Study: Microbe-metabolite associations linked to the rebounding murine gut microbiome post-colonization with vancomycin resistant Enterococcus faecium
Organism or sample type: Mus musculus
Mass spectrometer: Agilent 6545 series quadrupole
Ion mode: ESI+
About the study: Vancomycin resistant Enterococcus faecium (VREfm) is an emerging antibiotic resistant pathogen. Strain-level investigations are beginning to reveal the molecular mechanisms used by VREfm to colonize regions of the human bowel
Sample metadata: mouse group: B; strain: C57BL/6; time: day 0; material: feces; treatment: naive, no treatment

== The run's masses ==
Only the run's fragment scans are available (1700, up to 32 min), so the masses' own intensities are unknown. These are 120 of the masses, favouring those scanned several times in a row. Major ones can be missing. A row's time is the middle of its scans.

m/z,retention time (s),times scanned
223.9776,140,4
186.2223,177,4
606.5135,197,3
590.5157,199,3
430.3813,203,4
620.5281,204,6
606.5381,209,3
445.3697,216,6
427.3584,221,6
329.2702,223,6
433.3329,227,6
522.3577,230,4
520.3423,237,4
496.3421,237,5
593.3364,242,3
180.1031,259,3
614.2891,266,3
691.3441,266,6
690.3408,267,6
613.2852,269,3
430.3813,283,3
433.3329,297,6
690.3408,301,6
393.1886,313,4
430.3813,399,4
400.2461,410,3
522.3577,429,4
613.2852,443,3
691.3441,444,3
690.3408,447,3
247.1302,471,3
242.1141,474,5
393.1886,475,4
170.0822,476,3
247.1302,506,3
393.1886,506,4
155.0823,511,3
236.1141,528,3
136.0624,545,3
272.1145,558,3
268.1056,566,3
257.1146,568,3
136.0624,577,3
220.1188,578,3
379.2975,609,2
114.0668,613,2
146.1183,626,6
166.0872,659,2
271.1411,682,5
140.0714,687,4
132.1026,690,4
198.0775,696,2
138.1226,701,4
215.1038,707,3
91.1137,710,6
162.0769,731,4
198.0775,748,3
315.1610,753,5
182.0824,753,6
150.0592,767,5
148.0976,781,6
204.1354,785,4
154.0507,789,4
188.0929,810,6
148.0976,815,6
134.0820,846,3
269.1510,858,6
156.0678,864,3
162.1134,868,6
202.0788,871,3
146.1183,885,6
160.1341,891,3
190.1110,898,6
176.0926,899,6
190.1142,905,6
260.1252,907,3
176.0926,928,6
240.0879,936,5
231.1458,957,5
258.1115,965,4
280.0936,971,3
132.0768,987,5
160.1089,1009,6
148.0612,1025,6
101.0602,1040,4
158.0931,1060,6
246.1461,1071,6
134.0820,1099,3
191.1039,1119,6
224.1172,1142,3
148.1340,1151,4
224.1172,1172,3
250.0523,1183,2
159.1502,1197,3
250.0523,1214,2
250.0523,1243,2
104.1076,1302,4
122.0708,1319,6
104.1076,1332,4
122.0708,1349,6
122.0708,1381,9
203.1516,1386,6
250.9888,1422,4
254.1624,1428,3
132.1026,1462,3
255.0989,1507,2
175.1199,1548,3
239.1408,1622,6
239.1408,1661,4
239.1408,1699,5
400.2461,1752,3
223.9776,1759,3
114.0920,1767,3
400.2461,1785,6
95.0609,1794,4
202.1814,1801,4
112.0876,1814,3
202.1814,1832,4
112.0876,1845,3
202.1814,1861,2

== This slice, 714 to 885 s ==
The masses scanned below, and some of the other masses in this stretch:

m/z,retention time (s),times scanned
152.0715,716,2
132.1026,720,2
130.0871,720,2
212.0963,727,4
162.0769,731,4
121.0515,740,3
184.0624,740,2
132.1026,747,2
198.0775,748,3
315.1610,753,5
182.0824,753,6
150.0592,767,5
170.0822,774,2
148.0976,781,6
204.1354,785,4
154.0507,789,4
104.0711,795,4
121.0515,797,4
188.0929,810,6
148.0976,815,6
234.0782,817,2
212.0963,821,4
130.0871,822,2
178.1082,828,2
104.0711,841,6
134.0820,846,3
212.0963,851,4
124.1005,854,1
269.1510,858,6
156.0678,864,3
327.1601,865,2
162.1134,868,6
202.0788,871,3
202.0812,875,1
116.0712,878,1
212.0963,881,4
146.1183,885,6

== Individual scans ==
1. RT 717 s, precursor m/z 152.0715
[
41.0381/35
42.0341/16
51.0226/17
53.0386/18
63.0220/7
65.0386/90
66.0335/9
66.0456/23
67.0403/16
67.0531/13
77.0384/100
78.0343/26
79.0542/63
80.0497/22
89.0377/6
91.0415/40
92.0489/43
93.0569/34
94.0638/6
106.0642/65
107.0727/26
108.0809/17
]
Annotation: Ion C8H10NO2+, likely [M+H]+ of C8H9NO2; structure open. Class: Pyridines and derivatives.
Possible structures for C8H9NO2 [M+H]+ (probability): 2,6-dimethylpyridine-3-carboxylic acid, Cc1ccc(C(=O)O)c(C)n1 10% | not listed 90%
Assigned peaks: 41.0381 C3H5+ | 42.0341 C2H4N+ | 51.0226 C4H3+ | 53.0386 C4H5+ (C4H5NO2 lost) | 63.0220 C5H3+ (C3H7NO2 lost) | 65.0386 C5H5+ (C3H5NO2 lost) | 66.0335 C4H4N+ (C4H6O2 lost) | 67.0531 C5H7+ (C3H3NO2 lost) | 77.0384 C6H5+ (C2H5NO2 lost) | 78.0343 C5H4N+ (C3H6O2 lost) | 79.0542 C6H7+ (C2H3NO2 lost) | 80.0497 C5H6N+ (C3H4O2 lost) | 89.0377 C7H5+ (CH5NO2 lost) | 91.0415 C6H5N+• | 92.0489 C6H6N+ (C2H4O2 lost) | 93.0569 C6H7N+• | 106.0642 C7H8N+ (CH2O2 lost) | 107.0727 C7H9N+• | 108.0809 C7H10N+ (CO2 lost)

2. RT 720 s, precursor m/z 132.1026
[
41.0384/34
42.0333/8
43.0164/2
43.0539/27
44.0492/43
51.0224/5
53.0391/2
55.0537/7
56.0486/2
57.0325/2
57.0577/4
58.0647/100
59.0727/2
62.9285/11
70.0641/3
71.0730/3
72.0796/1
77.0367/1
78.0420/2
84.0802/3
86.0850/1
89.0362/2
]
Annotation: Tentatively Leucine, CC(C)CC(N)C(=O)O or a related isomer (C6H13NO2, [M+H]+). Class: Carboxylic acids and derivatives.
Assigned peaks: 41.0384 C3H5+ (C3H9NO2 lost) | 42.0333 C2H4N+ (C4H10O2 lost) | 43.0539 C3H7+ (C3H7NO2 lost) | 44.0492 C2H6N+ (C4H8O2 lost) | 51.0224 C4H3+ | 55.0537 C4H7+ (C2H7NO2 lost) | 58.0647 C3H8N+ (C3H6O2 lost)

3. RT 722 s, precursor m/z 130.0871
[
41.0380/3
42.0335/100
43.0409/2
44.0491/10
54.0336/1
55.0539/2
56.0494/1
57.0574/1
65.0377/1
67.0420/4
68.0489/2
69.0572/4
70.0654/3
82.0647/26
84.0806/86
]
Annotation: [M+H]+ of C6H11NO2; best candidate, uncertain: N-Methyl-L-proline, CN1CCCC1C(=O)O.
Possible structures for C6H11NO2 [M+H]+ (probability): N-Methyl-L-proline, CN1CCCC1C(=O)O 54% | not listed 46%
Assigned peaks: 42.0335 C2H4N+ (C4H8O2 lost) | 44.0491 C2H6N+ (C4H6O2 lost) | 82.0647 C5H8N+ (CH4O2 lost) | 84.0806 C5H10N+ (CH2O2 lost)

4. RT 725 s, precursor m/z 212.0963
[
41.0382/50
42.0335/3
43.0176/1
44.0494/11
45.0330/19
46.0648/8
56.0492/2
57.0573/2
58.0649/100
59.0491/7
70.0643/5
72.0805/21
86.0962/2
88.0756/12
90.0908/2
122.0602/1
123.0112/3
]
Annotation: Likely C[N+](C)(CCO)CCCS(=O)(=O)[O-] (C7H18NO4S, [M]+). Class: Organic sulfonic acids and derivatives.
Possible structures for C7H17NO4S [M]+ (probability): C[N+](C)(CCO)CCCS(=O)(=O)[O-] 81% | not listed 19%
Assigned peaks: 41.0382 C3H5+ | 44.0494 C2H6N+ | 45.0330 C2H5O+ | 46.0648 C2H8N+ | 58.0649 C3H8N+ dimethyliminium | 59.0491 C3H7O+ | 70.0643 C4H8N+ | 72.0805 C4H10N+ | 88.0756 C4H10NO+

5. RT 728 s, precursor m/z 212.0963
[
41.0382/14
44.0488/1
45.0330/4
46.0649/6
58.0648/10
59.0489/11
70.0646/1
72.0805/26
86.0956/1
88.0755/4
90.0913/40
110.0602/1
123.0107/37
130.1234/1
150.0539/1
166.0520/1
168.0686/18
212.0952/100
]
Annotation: Composition C7H18NO4S+; not identified further. Class: Organic sulfonic acids and derivatives.
Assigned peaks: 41.0382 C3H5+ | 45.0330 C2H5O+ | 46.0649 C2H8N+ | 58.0648 C3H8N+ | 59.0489 C3H7O+ | 72.0805 C4H10N+ | 88.0755 C4H10NO+ | 90.0913 C4H12NO+ | 123.0107 C3H7O3S+ (C4H11NO lost) | 168.0686 C5H14NO3S+ (C2H4O lost) | 212.0952 precursor

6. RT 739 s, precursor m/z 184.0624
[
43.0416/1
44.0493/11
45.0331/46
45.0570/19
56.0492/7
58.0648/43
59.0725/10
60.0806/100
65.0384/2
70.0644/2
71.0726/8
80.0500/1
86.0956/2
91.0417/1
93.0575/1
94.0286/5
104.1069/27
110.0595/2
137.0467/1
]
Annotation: By mass alone: 104.1069 C5H14NO+, 60.0806 C3H10N+, 58.0648 C3H8N+, 56.0492 C3H6N+, 45.0331 C2H5O+, 44.0493 C2H6N+. Possible markers: 104.1069 (choline).

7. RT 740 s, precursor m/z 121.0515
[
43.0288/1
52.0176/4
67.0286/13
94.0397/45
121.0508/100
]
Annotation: Likely Purine, c1ncc2nc[nH]c2n1 (C5H4N4, [M+H]+).
Possible structures for C5H4N4 [M+H]+ (probability): Purine, c1ncc2nc[nH]c2n1 86% | not listed 14%
Assigned peaks: 52.0176 C3H2N+ (C2H3N3 lost) | 67.0286 C3H3N2+ (C2H2N2 lost) | 94.0397 C4H4N3+ (HCN lost) | 121.0508 precursor

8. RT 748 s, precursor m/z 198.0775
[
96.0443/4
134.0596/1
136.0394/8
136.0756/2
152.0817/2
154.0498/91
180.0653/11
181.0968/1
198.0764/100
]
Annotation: Best ion formula, uncertain: C9H12NO4+.
Assigned peaks: 96.0443 C5H6NO+ | 136.0394 C7H6NO2+ (C2H6O2 lost) | 154.0498 C7H8NO3+ (C2H4O lost) | 180.0653 C9H10NO3+ (H2O lost) | 198.0764 precursor

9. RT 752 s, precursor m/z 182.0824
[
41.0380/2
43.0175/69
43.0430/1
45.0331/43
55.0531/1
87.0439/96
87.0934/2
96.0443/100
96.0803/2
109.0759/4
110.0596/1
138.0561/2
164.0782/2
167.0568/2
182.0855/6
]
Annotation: Ion C9H12NO3+, likely [M]+ of C9H12NO3; structure open.
Possible structures for C9H12NO3 [M]+ (probability): O=C(O)CCC[n+]1cccc(O)c1 (in silico) 20% | not listed 80%
Assigned peaks: 43.0175 C2H3O+ | 45.0331 C2H5O+ | 87.0439 C4H7O2+ (C5H5NO lost) | 96.0443 C5H6NO+ (C4H6O2 lost)

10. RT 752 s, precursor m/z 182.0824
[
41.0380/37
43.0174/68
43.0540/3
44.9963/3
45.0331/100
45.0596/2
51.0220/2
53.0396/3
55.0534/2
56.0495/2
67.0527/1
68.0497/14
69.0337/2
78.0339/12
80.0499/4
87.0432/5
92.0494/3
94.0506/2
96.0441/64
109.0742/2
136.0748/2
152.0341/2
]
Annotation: Best ion formula, uncertain: C9H12NO3+.
Possible structures for C9H12NO3 [M]+ (probability): O=C(O)CCC[n+]1cccc(O)c1 (in silico) 18% | not listed 82%
Assigned peaks: 41.0380 C3H5+ | 43.0174 C2H3O+ | 45.0331 C2H5O+ | 68.0497 C4H6N+ | 78.0339 C5H4N+ | 87.0432 C4H7O2+ (C5H5NO lost) | 96.0441 C5H6NO+ (C4H6O2 lost)

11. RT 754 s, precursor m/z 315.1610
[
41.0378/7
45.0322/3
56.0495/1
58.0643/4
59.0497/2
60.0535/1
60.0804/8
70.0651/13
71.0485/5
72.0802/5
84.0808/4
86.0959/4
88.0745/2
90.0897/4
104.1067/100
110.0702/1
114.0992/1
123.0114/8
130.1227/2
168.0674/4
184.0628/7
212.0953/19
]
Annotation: By mass alone: 104.1067 C5H14NO+, 72.0802 C4H10N+, 70.0651 C4H8N+, 60.0804 C3H10N+. Possible markers: 104.1067 (choline).

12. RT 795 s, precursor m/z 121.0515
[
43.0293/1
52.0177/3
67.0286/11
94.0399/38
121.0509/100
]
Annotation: Likely Purine, c1ncc2nc[nH]c2n1 (C5H4N4, [M+H]+).
Possible structures for C5H4N4 [M+H]+ (probability): Purine, c1ncc2nc[nH]c2n1 86% | not listed 14%
Assigned peaks: 52.0177 C3H2N+ (C2H3N3 lost) | 67.0286 C3H3N2+ (C2H2N2 lost) | 94.0399 C4H4N3+ (HCN lost) | 121.0509 precursor

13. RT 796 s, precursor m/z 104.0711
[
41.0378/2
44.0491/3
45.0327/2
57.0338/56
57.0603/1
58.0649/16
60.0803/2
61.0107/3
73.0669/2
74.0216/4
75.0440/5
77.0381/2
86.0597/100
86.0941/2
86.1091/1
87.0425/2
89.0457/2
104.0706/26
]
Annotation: Tentatively 3-aminoisobutanoic acid, CC(CN)C(=O)O or a related isomer (C4H9NO2, [M+H]+).
Possible structures for C4H9NO2 [M+H]+ (probability): 3-aminoisobutanoic acid, CC(CN)C(=O)O 39% | not listed 61%
Assigned peaks: 57.0338 C3H5O+ (CH5NO lost) | 58.0649 C3H8N+ (CH2O2 lost) | 75.0440 C3H7O2+ (CH3N lost) | 86.0597 C4H8NO+ (H2O lost) | 104.0706 precursor

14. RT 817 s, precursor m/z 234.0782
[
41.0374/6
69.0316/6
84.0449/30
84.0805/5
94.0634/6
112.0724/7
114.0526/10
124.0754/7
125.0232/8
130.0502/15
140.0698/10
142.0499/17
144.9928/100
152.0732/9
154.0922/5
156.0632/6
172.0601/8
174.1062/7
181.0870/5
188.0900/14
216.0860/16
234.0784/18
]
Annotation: Ion C7H17NNaO4S+, likely [M+Na]+ of C7H17NO4S; structure open. Class: Organic sulfonic acids and derivatives. This scan alone may not settle the call.
Possible structures for C7H17NO4S [M+Na]+ (probability): C[N+](C)(CCO)CCCS(=O)(=O)[O-] 48% | not listed 52%
Assigned peaks: 69.0316 C2H6NaO+ | 84.0449 C4H6NO+ | 84.0805 C5H10N+ | 94.0634 C4H9NNa+ | 112.0724 C4H11NNaO+ | 114.0526 C3H9NNaO2+ | 124.0754 C7H10NO+ | 130.0502 C5H8NO3+ | 140.0698 C7H10NO2+ | 144.9928 C3H6NaO3S+ (C4H11NO lost) | 152.0732 C5H14NO2S+ (C2H3NaO2 lost) | 156.0632 C5H11NNaO3+ (C2H6OS lost) | 234.0784 precursor

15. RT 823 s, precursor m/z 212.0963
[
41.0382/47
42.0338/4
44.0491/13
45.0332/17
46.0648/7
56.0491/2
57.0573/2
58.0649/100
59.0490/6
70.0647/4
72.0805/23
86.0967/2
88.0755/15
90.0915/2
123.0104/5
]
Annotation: Likely C[N+](C)(CCO)CCCS(=O)(=O)[O-] (C7H18NO4S, [M]+). Class: Organic sulfonic acids and derivatives.
Possible structures for C7H17NO4S [M]+ (probability): C[N+](C)(CCO)CCCS(=O)(=O)[O-] 81% | not listed 19%
Assigned peaks: 41.0382 C3H5+ | 44.0491 C2H6N+ | 45.0332 C2H5O+ | 46.0648 C2H8N+ | 58.0649 C3H8N+ dimethyliminium | 59.0490 C3H7O+ | 72.0805 C4H10N+ | 88.0755 C4H10NO+ | 123.0104 C3H7O3S+ (C4H11NO lost)

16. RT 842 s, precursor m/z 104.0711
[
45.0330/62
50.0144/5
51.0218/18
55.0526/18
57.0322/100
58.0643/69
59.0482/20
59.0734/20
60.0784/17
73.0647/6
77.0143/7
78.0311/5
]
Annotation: Composition C4H10NO2+; not identified further. Class: Carboxylic acids and derivatives.
Assigned peaks: 45.0330 C2H5O+ (C2H5NO lost) | 51.0218 C4H3+ (2 H2O + NH3 lost) | 58.0643 C3H8N+ (CH2O2 lost) | 59.0482 C3H7O+ (CH3NO lost)

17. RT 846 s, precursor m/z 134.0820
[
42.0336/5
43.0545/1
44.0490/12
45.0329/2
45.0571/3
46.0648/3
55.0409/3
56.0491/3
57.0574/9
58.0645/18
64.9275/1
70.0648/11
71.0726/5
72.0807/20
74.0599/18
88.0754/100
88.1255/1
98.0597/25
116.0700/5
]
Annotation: [M+H]+ of C5H11NO3; best candidate, uncertain: CN(C)C(CO)C(=O)O. Class: Carboxylic acids and derivatives.
Possible structures for C5H11NO3 [M+H]+ (probability): CN(C)C(CO)C(=O)O 62% | not listed 38%
Assigned peaks: 42.0336 C2H4N+ (C3H8O3 lost) | 44.0490 C2H6N+ (C3H6O3 lost) | 58.0645 C3H8N+ (C2H4O3 lost) | 70.0648 C4H8N+ (CH2O2 + H2O lost) | 72.0807 C4H10N+ (CH2O3 lost) | 74.0599 C3H8NO+ (C2H4O2 lost) | 88.0754 C4H10NO+ (CH2O2 lost) | 98.0597 C5H8NO+ (2 H2O lost) | 116.0700 C5H10NO2+ (H2O lost)

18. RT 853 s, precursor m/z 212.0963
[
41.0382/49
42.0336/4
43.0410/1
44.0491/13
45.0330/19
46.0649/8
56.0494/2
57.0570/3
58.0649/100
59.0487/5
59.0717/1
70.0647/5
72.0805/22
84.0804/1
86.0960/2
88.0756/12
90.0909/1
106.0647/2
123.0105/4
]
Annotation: Likely C[N+](C)(CCO)CCCS(=O)(=O)[O-] (C7H18NO4S, [M]+). Class: Organic sulfonic acids and derivatives.
Possible structures for C7H17NO4S [M]+ (probability): C[N+](C)(CCO)CCCS(=O)(=O)[O-] 81% | not listed 19%
Assigned peaks: 41.0382 C3H5+ | 44.0491 C2H6N+ | 45.0330 C2H5O+ | 46.0649 C2H8N+ | 58.0649 C3H8N+ dimethyliminium | 59.0487 C3H7O+ | 70.0647 C4H8N+ | 72.0805 C4H10N+ | 88.0756 C4H10NO+ | 123.0105 C3H7O3S+ (C4H11NO lost)

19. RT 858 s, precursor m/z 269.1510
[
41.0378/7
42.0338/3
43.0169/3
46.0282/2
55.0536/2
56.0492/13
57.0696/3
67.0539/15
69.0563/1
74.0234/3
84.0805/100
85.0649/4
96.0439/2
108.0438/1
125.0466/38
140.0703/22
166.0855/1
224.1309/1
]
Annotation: Ion C13H21N2O4+, likely [M+H]+ of C13H20N2O4; structure open. Class: Carboxylic acids and derivatives.
Possible structures for C13H20N2O4 [M+H]+ (probability): COc1c(C)n(CCCCC(N)C(=O)O)ccc1=O (in silico) 18% | not listed 82%
Assigned peaks: 41.0378 C3H5+ | 56.0492 C3H6N+ | 67.0539 C5H7+ | 84.0805 C5H10N+ | 125.0466 C6H7NO2+• | 140.0703 C7H10NO2+

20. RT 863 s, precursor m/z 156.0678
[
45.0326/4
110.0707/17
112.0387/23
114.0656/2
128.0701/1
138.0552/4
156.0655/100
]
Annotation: Ion C7H10NO3+, likely [M+H]+ of C7H9NO3; structure open.
Assigned peaks: 45.0326 C2H5O+ | 112.0387 C5H6NO2+ (C2H4O lost) | 138.0552 C7H8NO2+ (H2O lost) | 156.0655 precursor

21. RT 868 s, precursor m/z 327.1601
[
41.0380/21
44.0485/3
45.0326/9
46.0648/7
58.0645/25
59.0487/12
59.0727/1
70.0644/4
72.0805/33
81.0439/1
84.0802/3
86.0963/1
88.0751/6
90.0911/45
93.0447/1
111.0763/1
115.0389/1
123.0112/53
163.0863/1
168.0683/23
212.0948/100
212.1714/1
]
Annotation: By mass alone: 90.0911 C4H12NO+, 88.0751 C4H10NO+, 72.0805 C4H10N+, 59.0487 C3H7O+, 46.0648 C2H8N+. Tentative formulas, best first: C12H27N2O6S+ 0.42.

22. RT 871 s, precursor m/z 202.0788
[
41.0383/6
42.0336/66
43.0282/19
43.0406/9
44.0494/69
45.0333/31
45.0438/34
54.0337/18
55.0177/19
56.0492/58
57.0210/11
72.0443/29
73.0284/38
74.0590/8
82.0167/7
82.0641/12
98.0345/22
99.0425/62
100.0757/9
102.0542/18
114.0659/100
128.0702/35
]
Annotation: By mass alone: 73.0284 C3H5O2+, 72.0443 C3H6NO+, 45.0333 C2H5O+, 44.0494 C2H6N+, 42.0336 C2H4N+.

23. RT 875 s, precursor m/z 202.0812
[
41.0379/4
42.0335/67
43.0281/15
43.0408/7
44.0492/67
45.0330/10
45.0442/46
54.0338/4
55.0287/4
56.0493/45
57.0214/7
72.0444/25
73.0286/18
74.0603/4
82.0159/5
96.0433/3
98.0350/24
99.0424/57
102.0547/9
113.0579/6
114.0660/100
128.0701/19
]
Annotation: By mass alone: 128.0701 C6H10NO2+, 114.0660 C4H8N3O+, 102.0547 C4H8NO2+, 98.0350 C3H4N3O+, 73.0286 C3H5O2+, 72.0444 C3H6NO+, 56.0493 C3H6N+, 45.0330 C2H5O+, 44.0492 C2H6N+, 42.0335 C2H4N+.

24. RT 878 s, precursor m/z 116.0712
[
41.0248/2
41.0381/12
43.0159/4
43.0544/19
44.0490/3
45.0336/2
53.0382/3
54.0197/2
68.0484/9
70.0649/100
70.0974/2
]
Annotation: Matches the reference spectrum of Proline. Formula C5H9NO2, ion [M+H]+, structure O=C(O)C1CCCN1. (Organic acids and derivatives > Carboxylic acids and derivatives).
Assigned peaks: 41.0381 C3H5+ (C2H5NO2 lost) | 43.0544 C3H7+ (C2H3NO2 lost) | 44.0490 C2H6N+ (C3H4O2 lost) | 53.0382 C4H5+ (CH5NO2 lost) | 68.0484 C4H6N+ (CH4O2 lost) | 70.0649 C4H8N+ pyrrolinium (proline/pyrrolidine immonium)

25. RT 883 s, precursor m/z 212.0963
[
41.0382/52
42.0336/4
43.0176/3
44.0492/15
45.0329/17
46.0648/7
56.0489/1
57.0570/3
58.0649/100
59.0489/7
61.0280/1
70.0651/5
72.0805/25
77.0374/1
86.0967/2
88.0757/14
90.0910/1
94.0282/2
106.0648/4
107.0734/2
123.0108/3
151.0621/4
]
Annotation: Likely C[N+](C)(CCO)CCCS(=O)(=O)[O-] (C7H18NO4S, [M]+). Class: Organic sulfonic acids and derivatives.
Possible structures for C7H17NO4S [M]+ (probability): C[N+](C)(CCO)CCCS(=O)(=O)[O-] 81% | not listed 19%
Assigned peaks: 41.0382 C3H5+ | 44.0492 C2H6N+ | 45.0329 C2H5O+ | 46.0648 C2H8N+ | 58.0649 C3H8N+ dimethyliminium | 59.0489 C3H7O+ | 70.0651 C4H8N+ | 72.0805 C4H10N+ | 88.0757 C4H10NO+

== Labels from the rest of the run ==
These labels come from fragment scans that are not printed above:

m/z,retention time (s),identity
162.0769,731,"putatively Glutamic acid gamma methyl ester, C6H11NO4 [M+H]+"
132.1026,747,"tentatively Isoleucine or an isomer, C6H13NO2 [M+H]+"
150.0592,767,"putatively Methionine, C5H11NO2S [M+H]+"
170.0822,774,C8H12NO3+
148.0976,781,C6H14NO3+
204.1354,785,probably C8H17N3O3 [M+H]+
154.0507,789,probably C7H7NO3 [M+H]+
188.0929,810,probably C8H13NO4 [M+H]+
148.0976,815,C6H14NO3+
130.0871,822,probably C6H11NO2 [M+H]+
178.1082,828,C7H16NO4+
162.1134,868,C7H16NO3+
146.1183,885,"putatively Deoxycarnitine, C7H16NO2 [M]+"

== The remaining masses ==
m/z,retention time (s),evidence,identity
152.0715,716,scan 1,probably C8H9NO2 [M+H]+
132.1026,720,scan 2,"tentatively Leucine or an isomer, C6H13NO2 [M+H]+"
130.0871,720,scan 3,"tentatively N-Methyl-L-proline, C6H11NO2 [M+H]+"
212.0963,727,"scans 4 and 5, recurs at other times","likely C[N+](C)(CCO)CCCS(=O)(=O)[O-], C7H18NO4S [M]+, usually a lab contaminant (perhaps background, or a peak's tail)"
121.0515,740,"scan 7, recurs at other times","likely Purine, C5H4N4 [M+H]+ (perhaps background, or a peak's tail)"
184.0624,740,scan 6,unknown
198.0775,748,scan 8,tentatively C9H12NO4+
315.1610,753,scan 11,unknown
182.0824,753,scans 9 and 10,probably C9H12NO3 [M]+
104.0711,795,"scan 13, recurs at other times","tentatively 3-aminoisobutanoic acid or an isomer, C4H9NO2 [M+H]+ (perhaps background, or a peak's tail)"
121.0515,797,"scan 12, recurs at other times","likely Purine, C5H4N4 [M+H]+ (perhaps background, or a peak's tail)"
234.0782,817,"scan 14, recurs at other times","probably C7H17NO4S [M+Na]+ (perhaps background, or a peak's tail)"
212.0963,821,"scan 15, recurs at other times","likely C[N+](C)(CCO)CCCS(=O)(=O)[O-], C7H18NO4S [M]+, usually a lab contaminant (perhaps background, or a peak's tail)"
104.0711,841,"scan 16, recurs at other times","C4H10NO2+ (perhaps background, or a peak's tail)"
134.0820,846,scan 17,"tentatively CN(C)C(CO)C(=O)O, C5H11NO3 [M+H]+"
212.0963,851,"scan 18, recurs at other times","likely C[N+](C)(CCO)CCCS(=O)(=O)[O-], C7H18NO4S [M]+, usually a lab contaminant (perhaps background, or a peak's tail)"
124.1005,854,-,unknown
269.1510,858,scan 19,probably C13H20N2O4 [M+H]+
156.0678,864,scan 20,probably C7H9NO3 [M+H]+
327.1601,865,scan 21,unknown
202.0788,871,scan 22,unknown
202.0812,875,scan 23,unknown
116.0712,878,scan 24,"putatively Proline, C5H9NO2 [M+H]+"
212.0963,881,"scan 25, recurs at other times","likely C[N+](C)(CCO)CCCS(=O)(=O)[O-], C7H18NO4S [M]+, usually a lab contaminant (perhaps background, or a peak's tail)"